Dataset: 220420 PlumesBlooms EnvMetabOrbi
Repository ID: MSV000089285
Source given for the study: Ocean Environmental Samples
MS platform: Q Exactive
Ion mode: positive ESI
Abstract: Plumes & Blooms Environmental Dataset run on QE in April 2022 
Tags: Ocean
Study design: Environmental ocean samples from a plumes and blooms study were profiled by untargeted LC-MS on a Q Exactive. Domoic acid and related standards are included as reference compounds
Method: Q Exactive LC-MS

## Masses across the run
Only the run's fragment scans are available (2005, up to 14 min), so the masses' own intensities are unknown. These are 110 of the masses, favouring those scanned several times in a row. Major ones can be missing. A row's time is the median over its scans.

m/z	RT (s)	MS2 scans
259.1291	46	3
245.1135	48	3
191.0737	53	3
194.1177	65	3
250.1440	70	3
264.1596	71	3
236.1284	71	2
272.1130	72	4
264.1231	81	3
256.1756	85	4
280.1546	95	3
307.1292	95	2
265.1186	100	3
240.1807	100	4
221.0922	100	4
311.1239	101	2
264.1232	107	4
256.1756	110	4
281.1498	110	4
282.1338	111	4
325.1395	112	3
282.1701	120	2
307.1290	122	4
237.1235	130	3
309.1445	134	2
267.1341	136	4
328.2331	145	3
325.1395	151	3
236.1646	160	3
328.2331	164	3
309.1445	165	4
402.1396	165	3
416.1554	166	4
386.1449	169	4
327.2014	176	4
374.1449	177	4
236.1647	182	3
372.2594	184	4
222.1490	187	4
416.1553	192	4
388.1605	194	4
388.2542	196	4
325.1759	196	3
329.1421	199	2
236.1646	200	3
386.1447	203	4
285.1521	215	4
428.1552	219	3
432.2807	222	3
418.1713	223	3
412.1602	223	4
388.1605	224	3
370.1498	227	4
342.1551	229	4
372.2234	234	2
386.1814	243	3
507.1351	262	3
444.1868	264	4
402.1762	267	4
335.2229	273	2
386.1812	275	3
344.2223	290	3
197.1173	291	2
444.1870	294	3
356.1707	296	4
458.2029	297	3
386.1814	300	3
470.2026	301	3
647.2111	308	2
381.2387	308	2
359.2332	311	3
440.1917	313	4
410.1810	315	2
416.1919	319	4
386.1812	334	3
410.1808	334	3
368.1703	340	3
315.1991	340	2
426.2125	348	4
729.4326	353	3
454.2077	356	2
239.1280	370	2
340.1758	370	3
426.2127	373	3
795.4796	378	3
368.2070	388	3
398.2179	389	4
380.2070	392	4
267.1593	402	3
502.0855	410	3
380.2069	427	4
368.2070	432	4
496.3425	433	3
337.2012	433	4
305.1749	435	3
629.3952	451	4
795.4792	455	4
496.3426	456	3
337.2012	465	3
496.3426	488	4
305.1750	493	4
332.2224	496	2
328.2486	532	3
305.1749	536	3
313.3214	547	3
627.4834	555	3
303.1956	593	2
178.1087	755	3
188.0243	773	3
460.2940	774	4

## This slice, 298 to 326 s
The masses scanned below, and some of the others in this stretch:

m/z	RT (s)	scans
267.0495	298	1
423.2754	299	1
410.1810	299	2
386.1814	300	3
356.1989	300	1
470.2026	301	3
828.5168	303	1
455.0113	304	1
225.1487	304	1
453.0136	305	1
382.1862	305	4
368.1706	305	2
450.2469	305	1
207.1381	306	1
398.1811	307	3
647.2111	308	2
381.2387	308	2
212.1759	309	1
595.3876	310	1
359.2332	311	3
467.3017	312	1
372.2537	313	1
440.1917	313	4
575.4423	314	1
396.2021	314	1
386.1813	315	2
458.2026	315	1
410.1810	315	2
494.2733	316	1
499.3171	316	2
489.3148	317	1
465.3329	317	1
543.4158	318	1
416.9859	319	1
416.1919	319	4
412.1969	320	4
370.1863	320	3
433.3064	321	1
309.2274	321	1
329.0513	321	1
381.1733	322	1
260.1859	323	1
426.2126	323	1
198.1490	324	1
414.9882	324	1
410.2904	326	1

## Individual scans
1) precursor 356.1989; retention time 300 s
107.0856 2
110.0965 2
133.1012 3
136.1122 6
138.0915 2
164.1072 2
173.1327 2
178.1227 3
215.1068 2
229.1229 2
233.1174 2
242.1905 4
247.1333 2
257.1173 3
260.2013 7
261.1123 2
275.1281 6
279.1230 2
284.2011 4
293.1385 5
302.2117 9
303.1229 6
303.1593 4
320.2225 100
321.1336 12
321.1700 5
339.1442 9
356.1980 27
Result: Probably not a sample metabolite as such: calcium adduct ion, CaC16H32N2O4+.

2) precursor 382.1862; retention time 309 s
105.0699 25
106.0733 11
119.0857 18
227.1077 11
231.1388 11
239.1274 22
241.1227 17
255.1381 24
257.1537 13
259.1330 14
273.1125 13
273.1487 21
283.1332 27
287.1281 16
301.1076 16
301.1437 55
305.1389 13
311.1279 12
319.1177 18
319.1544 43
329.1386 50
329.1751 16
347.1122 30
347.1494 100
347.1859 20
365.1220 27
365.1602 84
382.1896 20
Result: C19H28NO7+; most likely C19H24O7 as [M+NH4]+. No structure assigned.
Assigned peaks:
  105.0699 = C8H9+
  119.0857 = C9H11+
  231.1388 = C15H19O2+
  239.1274 = C13H19O4+
  241.1227 = C16H17O2+
  255.1381 = C17H19O2+
  257.1537 = C17H21O2+
  259.1330 = C16H19O3+
  273.1125 = C16H17O4+
  273.1487 = C17H21O3+
  283.1332 = C18H19O3+
  287.1281 = C17H19O4+
  301.1076 = C17H17O5+
  301.1437 = C18H21O4+
  305.1389 = C17H21O5+ loss of C2H7NO2
  311.1279 = C19H19O4+
  319.1177 = C17H19O6+
  319.1544 = C18H23O5+ loss of CH5NO2
  329.1386 = C19H21O5+ loss of 2 H2O + NH3
  347.1494 = C19H23O6+ loss of H2O + NH3
  365.1602 = C19H25O7+ loss of NH3
  382.1896 = C19H28NO7+ (precursor)

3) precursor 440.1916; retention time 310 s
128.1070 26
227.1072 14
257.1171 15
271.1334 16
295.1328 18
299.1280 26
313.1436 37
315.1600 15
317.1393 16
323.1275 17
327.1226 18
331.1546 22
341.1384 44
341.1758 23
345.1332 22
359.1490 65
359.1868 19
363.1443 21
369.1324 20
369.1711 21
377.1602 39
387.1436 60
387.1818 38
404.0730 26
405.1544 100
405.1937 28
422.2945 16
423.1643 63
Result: Composition C21H30NO9+; not identified further.
Assigned peaks:
  227.1072 = C15H15O2+
  257.1171 = C16H17O3+
  271.1334 = C17H19O3+
  295.1328 = C19H19O3+
  299.1280 = C18H19O4+
  313.1436 = C19H21O4+
  315.1600 = C19H23O4+
  317.1393 = C18H21O5+
  323.1275 = C20H19O4+
  327.1226 = C19H19O5+
  331.1546 = C19H23O5+
  341.1384 = C20H21O5+
  345.1332 = C19H21O6+
  359.1490 = C20H23O6+
  363.1443 = C19H23O7+ loss of C2H7NO2
  377.1602 = C20H25O7+ loss of CH5NO2
  387.1436 = C21H23O7+ loss of 2 H2O + NH3
  405.1544 = C21H25O8+ loss of H2O + NH3
  423.1643 = C21H27O9+ loss of NH3

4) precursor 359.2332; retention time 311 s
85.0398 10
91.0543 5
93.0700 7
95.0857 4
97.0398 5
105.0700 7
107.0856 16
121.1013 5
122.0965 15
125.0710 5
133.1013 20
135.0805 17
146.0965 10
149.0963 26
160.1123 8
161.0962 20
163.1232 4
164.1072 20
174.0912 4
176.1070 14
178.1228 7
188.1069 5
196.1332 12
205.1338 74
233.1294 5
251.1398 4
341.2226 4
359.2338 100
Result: Composition C21H31N2O3+; not identified further.
Assigned peaks:
  85.0398 = C3H5N2O+
  91.0543 = C7H7+
  93.0700 = C7H9+
  95.0857 = C7H11+
  97.0398 = C4H5N2O+
  105.0700 = C8H9+
  107.0856 = C8H11+
  121.1013 = C9H13+
  122.0965 = C8H12N+
  125.0710 = C6H9N2O+
  133.1013 = C10H13+
  135.0805 = C9H11O+
  146.0965 = C10H12N+
  149.0963 = C10H13O+
  160.1123 = C11H14N+
  161.0962 = C11H13O+
  163.1232 = C10H15N2+
  164.1072 = C10H14NO+
  174.0912 = C11H12NO+
  176.1070 = C11H14NO+
  178.1228 = C11H16NO+
  188.1069 = C12H14NO+
  196.1332 = C11H18NO2+
  205.1338 = C12H17N2O+
  233.1294 = C13H17N2O2+
  251.1398 = C13H19N2O3+
  341.2226 = C21H29N2O2+ loss of H2O
  359.2338 = C21H31N2O3+ (precursor)

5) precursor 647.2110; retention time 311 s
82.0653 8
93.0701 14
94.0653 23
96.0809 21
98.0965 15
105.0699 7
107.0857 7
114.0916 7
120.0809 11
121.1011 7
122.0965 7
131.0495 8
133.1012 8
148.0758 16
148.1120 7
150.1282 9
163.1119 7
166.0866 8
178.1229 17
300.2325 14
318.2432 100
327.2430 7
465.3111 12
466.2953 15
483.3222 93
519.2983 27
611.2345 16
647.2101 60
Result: Losses from the precursor: HCl to 611.2345. Low-mass fragments fit 166.0866 C9H12NO2+, 163.1119 C11H15O+, 150.1282 C10H16N+, 148.1120 C10H14N+, 133.1012 C10H13+, 122.0965 C8H12N+, 121.1011 C9H13+, 120.0809 C8H10N+, 114.0916 C6H12NO+, 107.0857 C8H11+, 105.0699 C8H9+, 98.0965 C6H12N+, 96.0809 C6H10N+, 94.0653 C6H8N+, 93.0701 C7H9+, 82.0653 C5H8N+.

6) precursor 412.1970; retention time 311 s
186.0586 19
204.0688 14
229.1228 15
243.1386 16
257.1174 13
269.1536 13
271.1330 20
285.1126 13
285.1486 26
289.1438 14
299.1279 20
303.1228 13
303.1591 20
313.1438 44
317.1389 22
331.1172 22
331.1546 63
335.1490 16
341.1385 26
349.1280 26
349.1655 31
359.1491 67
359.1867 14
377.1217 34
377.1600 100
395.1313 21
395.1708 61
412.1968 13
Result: C20H30NO8+; most likely C20H26O8 as [M+NH4]+. No structure assigned.
Assigned peaks:
  229.1228 = C15H17O2+
  243.1386 = C16H19O2+
  269.1536 = C18H21O2+
  271.1330 = C17H19O3+
  285.1126 = C17H17O4+
  285.1486 = C18H21O3+
  289.1438 = C17H21O4+
  299.1279 = C18H19O4+
  303.1228 = C17H19O5+
  303.1591 = C18H23O4+
  313.1438 = C19H21O4+
  317.1389 = C18H21O5+
  331.1172 = C18H19O6+
  331.1546 = C19H23O5+
  335.1490 = C18H23O6+ loss of C2H7NO2
  341.1385 = C20H21O5+
  349.1280 = C18H21O7+
  349.1655 = C19H25O6+ loss of CH5NO2
  359.1491 = C20H23O6+ loss of 2 H2O + NH3
  377.1600 = C20H25O7+ loss of H2O + NH3
  395.1708 = C20H27O8+ loss of NH3
  412.1968 = C20H30NO8+ (precursor)

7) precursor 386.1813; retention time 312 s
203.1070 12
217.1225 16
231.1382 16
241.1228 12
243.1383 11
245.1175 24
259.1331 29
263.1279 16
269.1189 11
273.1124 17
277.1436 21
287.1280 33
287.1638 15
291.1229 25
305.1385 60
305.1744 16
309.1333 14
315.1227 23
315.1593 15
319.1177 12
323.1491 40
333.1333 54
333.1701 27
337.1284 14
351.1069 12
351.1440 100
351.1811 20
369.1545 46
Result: C18H28NO8+; most likely C18H24O8 as [M+NH4]+. No structure assigned.
Assigned peaks:
  203.1070 = C13H15O2+
  217.1225 = C14H17O2+
  231.1382 = C15H19O2+
  241.1228 = C16H17O2+
  243.1383 = C16H19O2+
  245.1175 = C15H17O3+
  259.1331 = C16H19O3+
  263.1279 = C15H19O4+
  273.1124 = C16H17O4+
  277.1436 = C16H21O4+
  287.1280 = C17H19O4+
  291.1229 = C16H19O5+
  305.1385 = C17H21O5+
  309.1333 = C16H21O6+ loss of C2H7NO2
  315.1227 = C18H19O5+
  319.1177 = C17H19O6+
  323.1491 = C17H23O6+ loss of CH5NO2
  333.1333 = C18H21O6+ loss of 2 H2O + NH3
  337.1284 = C17H21O7+
  351.1440 = C18H23O7+ loss of H2O + NH3
  369.1545 = C18H25O8+ loss of NH3

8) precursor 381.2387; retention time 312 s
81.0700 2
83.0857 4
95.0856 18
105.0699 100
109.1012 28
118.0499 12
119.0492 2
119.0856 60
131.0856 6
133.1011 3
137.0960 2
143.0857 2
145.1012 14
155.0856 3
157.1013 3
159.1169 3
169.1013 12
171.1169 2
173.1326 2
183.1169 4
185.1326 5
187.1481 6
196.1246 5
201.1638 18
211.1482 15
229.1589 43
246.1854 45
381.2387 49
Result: Level 4: C20H33N2O5+.
Assigned peaks:
  95.0856 = C7H11+
  105.0699 = C8H9+
  109.1012 = C8H13+
  118.0499 = C4H8NO3+
  119.0856 = C9H11+
  131.0856 = C10H11+
  145.1012 = C11H13+
  169.1013 = C13H13+
  183.1169 = C14H15+
  185.1326 = C14H17+
  187.1481 = C14H19+
  201.1638 = C15H21+
  229.1589 = C16H21O+
  246.1854 = C16H24NO+
  381.2387 = C20H33N2O5+ (precursor)

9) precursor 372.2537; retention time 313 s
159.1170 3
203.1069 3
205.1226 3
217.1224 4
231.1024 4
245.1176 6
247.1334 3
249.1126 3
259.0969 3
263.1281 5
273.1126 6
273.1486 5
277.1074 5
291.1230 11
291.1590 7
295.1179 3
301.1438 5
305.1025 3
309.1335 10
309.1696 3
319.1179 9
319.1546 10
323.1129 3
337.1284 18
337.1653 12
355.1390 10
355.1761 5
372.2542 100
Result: Low-mass fragments fit 159.1170 C12H15+.

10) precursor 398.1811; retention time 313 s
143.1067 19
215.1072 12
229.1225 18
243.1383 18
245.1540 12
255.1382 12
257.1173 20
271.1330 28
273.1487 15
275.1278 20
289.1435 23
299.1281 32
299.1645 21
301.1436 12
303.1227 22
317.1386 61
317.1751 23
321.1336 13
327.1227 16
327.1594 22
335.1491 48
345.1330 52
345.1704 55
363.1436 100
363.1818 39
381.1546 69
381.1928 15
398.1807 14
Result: C19H28NO8+; most likely C19H24O8 as [M+NH4]+. No structure assigned.
Assigned peaks:
  143.1067 = C8H15O2+
  215.1072 = C14H15O2+
  229.1225 = C15H17O2+
  243.1383 = C16H19O2+
  245.1540 = C16H21O2+
  255.1382 = C17H19O2+
  257.1173 = C16H17O3+
  271.1330 = C17H19O3+
  273.1487 = C17H21O3+
  275.1278 = C16H19O4+
  289.1435 = C17H21O4+
  299.1281 = C18H19O4+
  301.1436 = C18H21O4+
  303.1227 = C17H19O5+
  317.1386 = C18H21O5+
  321.1336 = C17H21O6+ loss of C2H7NO2
  327.1227 = C19H19O5+
  335.1491 = C18H23O6+ loss of CH5NO2
  345.1330 = C19H21O6+ loss of 2 H2O + NH3
  363.1436 = C19H23O7+ loss of H2O + NH3
  381.1546 = C19H25O8+ loss of NH3
  398.1807 = C19H28NO8+ (precursor)

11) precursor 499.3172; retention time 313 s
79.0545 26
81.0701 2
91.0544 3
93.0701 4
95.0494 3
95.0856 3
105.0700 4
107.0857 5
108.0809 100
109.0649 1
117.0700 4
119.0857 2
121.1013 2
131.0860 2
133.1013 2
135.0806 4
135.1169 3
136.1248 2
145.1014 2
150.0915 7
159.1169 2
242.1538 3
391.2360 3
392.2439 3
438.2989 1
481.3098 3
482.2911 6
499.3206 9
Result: Composition C29H43N2O5+; not identified further.
Assigned peaks:
  79.0545 = C6H7+
  107.0857 = C8H11+
  108.0809 = C7H10N+
  150.0915 = C9H12NO+
  482.2911 = C29H40NO5+ loss of NH3
  499.3206 = C29H43N2O5+ (precursor)

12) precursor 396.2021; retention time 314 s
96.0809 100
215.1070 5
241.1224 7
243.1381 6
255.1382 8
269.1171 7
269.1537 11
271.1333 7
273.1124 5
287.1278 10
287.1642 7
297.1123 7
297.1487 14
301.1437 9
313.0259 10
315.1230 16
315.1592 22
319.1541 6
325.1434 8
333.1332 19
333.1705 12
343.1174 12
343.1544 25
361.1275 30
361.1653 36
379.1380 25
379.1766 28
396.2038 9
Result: Composition C20H30NO7+; not identified further.
Assigned peaks:
  215.1070 = C14H15O2+
  243.1381 = C16H19O2+
  255.1382 = C17H19O2+
  269.1171 = C17H17O3+
  269.1537 = C18H21O2+
  271.1333 = C17H19O3+
  287.1278 = C17H19O4+
  287.1642 = C18H23O3+
  297.1123 = C18H17O4+
  297.1487 = C19H21O3+
  301.1437 = C18H21O4+
  315.1230 = C18H19O5+
  315.1592 = C19H23O4+
  319.1541 = C18H23O5+ loss of C2H7NO2
  325.1434 = C20H21O4+
  333.1332 = C18H21O6+
  333.1705 = C19H25O5+ loss of CH5NO2
  343.1544 = C20H23O5+ loss of 2 H2O + NH3
  361.1653 = C20H25O6+ loss of H2O + NH3
  379.1766 = C20H27O7+ loss of NH3
  396.2038 = C20H30NO7+ (precursor)

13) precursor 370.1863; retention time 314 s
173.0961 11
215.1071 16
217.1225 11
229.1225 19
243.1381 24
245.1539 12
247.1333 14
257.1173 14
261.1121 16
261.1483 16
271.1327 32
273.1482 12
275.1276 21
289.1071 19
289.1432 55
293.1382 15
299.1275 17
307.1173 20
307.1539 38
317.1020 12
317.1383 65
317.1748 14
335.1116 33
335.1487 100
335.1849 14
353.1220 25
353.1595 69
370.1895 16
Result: C18H28NO7+; most likely C18H24O7 as [M+NH4]+. No structure assigned.
Assigned peaks:
  173.0961 = C12H13O+
  217.1225 = C14H17O2+
  229.1225 = C15H17O2+
  243.1381 = C16H19O2+
  245.1539 = C16H21O2+
  247.1333 = C15H19O3+
  257.1173 = C16H17O3+
  261.1121 = C15H17O4+
  261.1483 = C16H21O3+
  271.1327 = C17H19O3+
  273.1482 = C17H21O3+
  275.1276 = C16H19O4+
  289.1071 = C16H17O5+
  289.1432 = C17H21O4+
  293.1382 = C16H21O5+ loss of C2H7NO2
  299.1275 = C18H19O4+
  307.1173 = C16H19O6+
  307.1539 = C17H23O5+ loss of CH5NO2
  317.1383 = C18H21O5+ loss of 2 H2O + NH3
  335.1487 = C18H23O6+ loss of H2O + NH3
  353.1595 = C18H25O7+ loss of NH3
  370.1895 = C18H28NO7+ (precursor)

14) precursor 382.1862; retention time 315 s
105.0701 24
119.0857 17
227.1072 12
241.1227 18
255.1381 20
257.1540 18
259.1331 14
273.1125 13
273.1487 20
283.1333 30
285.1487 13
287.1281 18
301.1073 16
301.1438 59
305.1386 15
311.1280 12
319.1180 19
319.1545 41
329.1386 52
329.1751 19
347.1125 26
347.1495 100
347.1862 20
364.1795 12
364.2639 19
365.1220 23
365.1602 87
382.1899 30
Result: Composition C19H28NO7+; not identified further.
Assigned peaks:
  105.0701 = C8H9+
  119.0857 = C9H11+
  241.1227 = C16H17O2+
  255.1381 = C17H19O2+
  257.1540 = C17H21O2+
  259.1331 = C16H19O3+
  273.1125 = C16H17O4+
  273.1487 = C17H21O3+
  283.1333 = C18H19O3+
  285.1487 = C18H21O3+
  287.1281 = C17H19O4+
  301.1073 = C17H17O5+
  301.1438 = C18H21O4+
  305.1386 = C17H21O5+ loss of C2H7NO2
  311.1280 = C19H19O4+
  319.1180 = C17H19O6+
  319.1545 = C18H23O5+ loss of CH5NO2
  329.1386 = C19H21O5+ loss of 2 H2O + NH3
  347.1495 = C19H23O6+ loss of H2O + NH3
  365.1602 = C19H25O7+ loss of NH3
  382.1899 = C19H28NO7+ (precursor)

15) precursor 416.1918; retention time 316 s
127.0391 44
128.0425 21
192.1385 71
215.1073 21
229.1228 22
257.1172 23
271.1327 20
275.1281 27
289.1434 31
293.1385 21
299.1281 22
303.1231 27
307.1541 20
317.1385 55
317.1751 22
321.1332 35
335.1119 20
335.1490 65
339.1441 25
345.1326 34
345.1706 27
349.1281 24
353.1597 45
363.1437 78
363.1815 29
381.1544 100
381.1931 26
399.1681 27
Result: Composition C19H30NO9+; not identified further.
Assigned peaks:
  127.0391 = C6H7O3+
  192.1385 = C12H18NO+
  215.1073 = C14H15O2+
  257.1172 = C16H17O3+
  271.1327 = C17H19O3+
  275.1281 = C16H19O4+
  289.1434 = C17H21O4+
  293.1385 = C16H21O5+
  299.1281 = C18H19O4+
  303.1231 = C17H19O5+
  307.1541 = C17H23O5+
  317.1385 = C18H21O5+
  321.1332 = C17H21O6+
  335.1490 = C18H23O6+
  339.1441 = C17H23O7+ loss of C2H7NO2
  349.1281 = C18H21O7+
  353.1597 = C18H25O7+ loss of CH5NO2
  363.1437 = C19H23O7+ loss of 2 H2O + NH3
  381.1544 = C19H25O8+ loss of H2O + NH3

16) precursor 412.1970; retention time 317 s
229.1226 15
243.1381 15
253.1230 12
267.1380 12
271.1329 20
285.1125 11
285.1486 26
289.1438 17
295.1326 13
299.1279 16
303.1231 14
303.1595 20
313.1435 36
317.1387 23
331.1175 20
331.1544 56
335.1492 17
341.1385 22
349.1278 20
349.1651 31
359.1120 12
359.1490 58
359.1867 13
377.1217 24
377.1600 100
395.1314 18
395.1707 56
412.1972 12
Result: C20H30NO8+; most likely C20H26O8 as [M+NH4]+. No structure assigned.
Assigned peaks:
  229.1226 = C15H17O2+
  243.1381 = C16H19O2+
  253.1230 = C17H17O2+
  267.1380 = C18H19O2+
  271.1329 = C17H19O3+
  285.1125 = C17H17O4+
  285.1486 = C18H21O3+
  289.1438 = C17H21O4+
  295.1326 = C19H19O3+
  299.1279 = C18H19O4+
  303.1231 = C17H19O5+
  303.1595 = C18H23O4+
  313.1435 = C19H21O4+
  317.1387 = C18H21O5+
  331.1175 = C18H19O6+
  331.1544 = C19H23O5+
  335.1492 = C18H23O6+ loss of C2H7NO2
  341.1385 = C20H21O5+
  349.1278 = C18H21O7+
  349.1651 = C19H25O6+ loss of CH5NO2
  359.1490 = C20H23O6+ loss of 2 H2O + NH3
  377.1600 = C20H25O7+ loss of H2O + NH3
  395.1707 = C20H27O8+ loss of NH3
  412.1972 = C20H30NO8+ (precursor)

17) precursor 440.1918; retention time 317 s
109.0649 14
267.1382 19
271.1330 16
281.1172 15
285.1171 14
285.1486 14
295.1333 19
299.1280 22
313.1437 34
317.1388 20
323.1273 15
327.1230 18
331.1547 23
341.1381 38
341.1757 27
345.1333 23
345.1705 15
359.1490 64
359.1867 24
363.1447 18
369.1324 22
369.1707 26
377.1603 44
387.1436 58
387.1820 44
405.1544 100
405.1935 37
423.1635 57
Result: C21H30NO9+; most likely C21H26O9 as [M+NH4]+. No structure assigned.
Assigned peaks:
  109.0649 = C7H9O+
  267.1382 = C18H19O2+
  271.1330 = C17H19O3+
  281.1172 = C18H17O3+
  285.1486 = C18H21O3+
  295.1333 = C19H19O3+
  299.1280 = C18H19O4+
  313.1437 = C19H21O4+
  317.1388 = C18H21O5+
  323.1273 = C20H19O4+
  327.1230 = C19H19O5+
  331.1547 = C19H23O5+
  341.1381 = C20H21O5+
  345.1333 = C19H21O6+
  345.1705 = C20H25O5+ loss of CH5NO4
  359.1490 = C20H23O6+
  363.1447 = C19H23O7+ loss of C2H7NO2
  377.1603 = C20H25O7+ loss of CH5NO2
  387.1436 = C21H23O7+ loss of 2 H2O + NH3
  405.1544 = C21H25O8+ loss of H2O + NH3

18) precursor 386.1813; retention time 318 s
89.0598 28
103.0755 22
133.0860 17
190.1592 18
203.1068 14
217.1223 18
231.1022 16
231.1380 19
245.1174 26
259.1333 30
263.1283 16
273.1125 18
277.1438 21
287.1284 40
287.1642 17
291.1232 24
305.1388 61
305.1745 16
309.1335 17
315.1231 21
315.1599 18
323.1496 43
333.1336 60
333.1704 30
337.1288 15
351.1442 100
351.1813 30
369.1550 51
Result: C18H28NO8+; most likely C18H24O8 as [M+NH4]+. No structure assigned.
Assigned peaks:
  89.0598 = C4H9O2+
  103.0755 = C5H11O2+
  133.0860 = C6H13O3+
  190.1592 = C13H20N+
  203.1068 = C13H15O2+
  217.1223 = C14H17O2+
  231.1380 = C15H19O2+
  245.1174 = C15H17O3+
  259.1333 = C16H19O3+
  263.1283 = C15H19O4+
  273.1125 = C16H17O4+
  277.1438 = C16H21O4+
  287.1284 = C17H19O4+
  291.1232 = C16H19O5+
  305.1388 = C17H21O5+
  309.1335 = C16H21O6+ loss of C2H7NO2
  315.1231 = C18H19O5+
  323.1496 = C17H23O6+ loss of CH5NO2
  333.1336 = C18H21O6+ loss of 2 H2O + NH3
  337.1288 = C17H21O7+
  351.1442 = C18H23O7+ loss of H2O + NH3
  369.1550 = C18H25O8+ loss of NH3

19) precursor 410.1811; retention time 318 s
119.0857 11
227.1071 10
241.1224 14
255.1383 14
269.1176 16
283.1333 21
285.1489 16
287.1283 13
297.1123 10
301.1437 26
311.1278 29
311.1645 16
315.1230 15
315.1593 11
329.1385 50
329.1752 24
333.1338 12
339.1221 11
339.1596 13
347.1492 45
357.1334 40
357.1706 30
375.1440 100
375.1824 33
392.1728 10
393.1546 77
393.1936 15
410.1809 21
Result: Composition C20H28NO8+; not identified further.
Assigned peaks:
  119.0857 = C9H11+
  227.1071 = C15H15O2+
  241.1224 = C16H17O2+
  255.1383 = C17H19O2+
  269.1176 = C17H17O3+
  283.1333 = C18H19O3+
  285.1489 = C18H21O3+
  287.1283 = C17H19O4+
  297.1123 = C18H17O4+
  301.1437 = C18H21O4+
  311.1278 = C19H19O4+
  315.1230 = C18H19O5+
  315.1593 = C19H23O4+ loss of CH5NO4
  329.1385 = C19H21O5+
  333.1338 = C18H21O6+ loss of C2H7NO2
  339.1221 = C20H19O5+
  347.1492 = C19H23O6+ loss of CH5NO2
  357.1334 = C20H21O6+ loss of 2 H2O + NH3
  375.1440 = C20H23O7+ loss of H2O + NH3
  393.1546 = C20H25O8+ loss of NH3
  410.1809 = C20H28NO8+ (precursor)

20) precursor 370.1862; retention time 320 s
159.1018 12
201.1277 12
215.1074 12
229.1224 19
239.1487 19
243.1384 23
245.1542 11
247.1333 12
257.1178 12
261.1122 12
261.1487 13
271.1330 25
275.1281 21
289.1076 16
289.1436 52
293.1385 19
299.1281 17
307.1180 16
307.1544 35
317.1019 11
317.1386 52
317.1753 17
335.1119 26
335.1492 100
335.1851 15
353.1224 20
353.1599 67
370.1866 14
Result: C18H28NO7+; most likely C18H24O7 as [M+NH4]+. No structure assigned.
Assigned peaks:
  159.1018 = C8H15O3+
  201.1277 = C14H17O+
  229.1224 = C15H17O2+
  239.1487 = C10H23O6+
  243.1384 = C16H19O2+
  245.1542 = C16H21O2+
  247.1333 = C15H19O3+
  257.1178 = C16H17O3+
  261.1122 = C15H17O4+
  261.1487 = C16H21O3+
  271.1330 = C17H19O3+
  275.1281 = C16H19O4+
  289.1076 = C16H17O5+
  289.1436 = C17H21O4+
  293.1385 = C16H21O5+ loss of C2H7NO2
  299.1281 = C18H19O4+
  307.1180 = C16H19O6+
  307.1544 = C17H23O5+ loss of CH5NO2
  317.1386 = C18H21O5+ loss of 2 H2O + NH3
  335.1492 = C18H23O6+ loss of H2O + NH3
  353.1599 = C18H25O7+ loss of NH3
  370.1866 = C18H28NO7+ (precursor)

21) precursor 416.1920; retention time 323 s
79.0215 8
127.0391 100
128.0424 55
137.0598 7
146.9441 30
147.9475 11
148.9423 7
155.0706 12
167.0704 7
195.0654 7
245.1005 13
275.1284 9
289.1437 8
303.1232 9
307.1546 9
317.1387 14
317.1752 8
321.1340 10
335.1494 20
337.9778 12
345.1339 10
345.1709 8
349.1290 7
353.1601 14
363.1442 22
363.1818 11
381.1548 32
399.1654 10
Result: C19H30NO9+; most likely C19H26O9 as [M+NH4]+. No structure assigned.
Assigned peaks:
  127.0391 = C6H7O3+
  137.0598 = C8H9O2+
  155.0706 = C8H11O3+
  167.0704 = C9H11O3+
  195.0654 = C10H11O4+
  275.1284 = C16H19O4+
  289.1437 = C17H21O4+
  303.1232 = C17H19O5+
  307.1546 = C17H23O5+
  317.1387 = C18H21O5+
  321.1340 = C17H21O6+
  335.1494 = C18H23O6+
  345.1339 = C19H21O6+
  349.1290 = C18H21O7+
  353.1601 = C18H25O7+ loss of CH5NO2
  363.1442 = C19H23O7+ loss of 2 H2O + NH3
  381.1548 = C19H25O8+ loss of H2O + NH3
  399.1654 = C19H27O9+ loss of NH3

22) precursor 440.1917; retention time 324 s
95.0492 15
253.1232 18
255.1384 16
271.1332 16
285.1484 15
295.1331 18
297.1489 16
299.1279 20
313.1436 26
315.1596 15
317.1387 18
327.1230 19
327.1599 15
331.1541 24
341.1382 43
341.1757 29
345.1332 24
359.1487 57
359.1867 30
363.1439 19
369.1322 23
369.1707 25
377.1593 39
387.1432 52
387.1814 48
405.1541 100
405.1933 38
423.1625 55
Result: C21H30NO9+; most likely C21H26O9 as [M+NH4]+. No structure assigned.
Assigned peaks:
  95.0492 = C6H7O+
  255.1384 = C17H19O2+
  271.1332 = C17H19O3+
  285.1484 = C18H21O3+
  295.1331 = C19H19O3+
  297.1489 = C19H21O3+
  299.1279 = C18H19O4+
  313.1436 = C19H21O4+
  315.1596 = C19H23O4+
  317.1387 = C18H21O5+
  327.1230 = C19H19O5+
  327.1599 = C20H23O4+
  331.1541 = C19H23O5+
  341.1382 = C20H21O5+
  345.1332 = C19H21O6+
  359.1487 = C20H23O6+
  363.1439 = C19H23O7+ loss of C2H7NO2
  377.1593 = C20H25O7+ loss of CH5NO2
  387.1432 = C21H23O7+ loss of 2 H2O + NH3
  405.1541 = C21H25O8+ loss of H2O + NH3

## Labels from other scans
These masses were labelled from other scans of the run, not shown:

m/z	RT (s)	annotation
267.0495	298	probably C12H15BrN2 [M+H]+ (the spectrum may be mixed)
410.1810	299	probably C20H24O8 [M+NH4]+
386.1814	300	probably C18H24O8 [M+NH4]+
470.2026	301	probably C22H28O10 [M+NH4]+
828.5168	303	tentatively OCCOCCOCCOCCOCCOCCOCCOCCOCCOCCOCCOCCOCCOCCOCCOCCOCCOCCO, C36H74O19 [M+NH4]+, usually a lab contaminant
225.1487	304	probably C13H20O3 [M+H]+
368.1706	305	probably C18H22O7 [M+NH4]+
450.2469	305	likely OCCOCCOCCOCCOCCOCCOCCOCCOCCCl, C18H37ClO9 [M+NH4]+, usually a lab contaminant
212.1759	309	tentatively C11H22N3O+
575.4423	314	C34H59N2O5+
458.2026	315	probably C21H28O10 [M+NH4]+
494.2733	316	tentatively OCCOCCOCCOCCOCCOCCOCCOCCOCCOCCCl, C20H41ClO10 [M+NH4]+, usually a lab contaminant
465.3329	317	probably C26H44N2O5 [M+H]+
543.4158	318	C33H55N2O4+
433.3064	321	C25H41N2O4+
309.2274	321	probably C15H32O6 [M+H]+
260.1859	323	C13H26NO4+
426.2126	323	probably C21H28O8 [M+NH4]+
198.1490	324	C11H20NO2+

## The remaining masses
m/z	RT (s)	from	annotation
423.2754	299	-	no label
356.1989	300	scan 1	probably a calcium adduct ion
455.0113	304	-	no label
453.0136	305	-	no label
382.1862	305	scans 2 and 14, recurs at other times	probably C19H24O7 [M+NH4]+ (perhaps background, or a peak's tail)
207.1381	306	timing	probably [M+H-H2O]+ of the molecule that gives 225.1487 (C13H20O3)
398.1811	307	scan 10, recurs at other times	probably C19H24O8 [M+NH4]+ (perhaps background, or a peak's tail)
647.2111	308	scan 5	no label
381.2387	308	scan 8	C20H33N2O5+
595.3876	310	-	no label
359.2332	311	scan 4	C21H31N2O3+
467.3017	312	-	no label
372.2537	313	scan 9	no label
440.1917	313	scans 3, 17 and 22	probably C21H26O9 [M+NH4]+
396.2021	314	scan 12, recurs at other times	C20H30NO7+ (perhaps background, or a peak's tail)
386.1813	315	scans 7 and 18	probably C18H24O8 [M+NH4]+
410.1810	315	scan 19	C20H28NO8+
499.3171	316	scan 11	C29H43N2O5+
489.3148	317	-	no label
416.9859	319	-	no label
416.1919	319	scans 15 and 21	probably C19H26O9 [M+NH4]+
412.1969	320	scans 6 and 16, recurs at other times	probably C20H26O8 [M+NH4]+ (perhaps background, or a peak's tail)
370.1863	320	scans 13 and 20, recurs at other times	probably C18H24O7 [M+NH4]+ (perhaps background, or a peak's tail)
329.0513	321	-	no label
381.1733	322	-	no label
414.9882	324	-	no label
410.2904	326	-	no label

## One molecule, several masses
- At 304 s, 2 masses probably come from one molecule, C13H20O3: 225.1487 [M+H]+ and 207.1381 [M+H-H2O]+.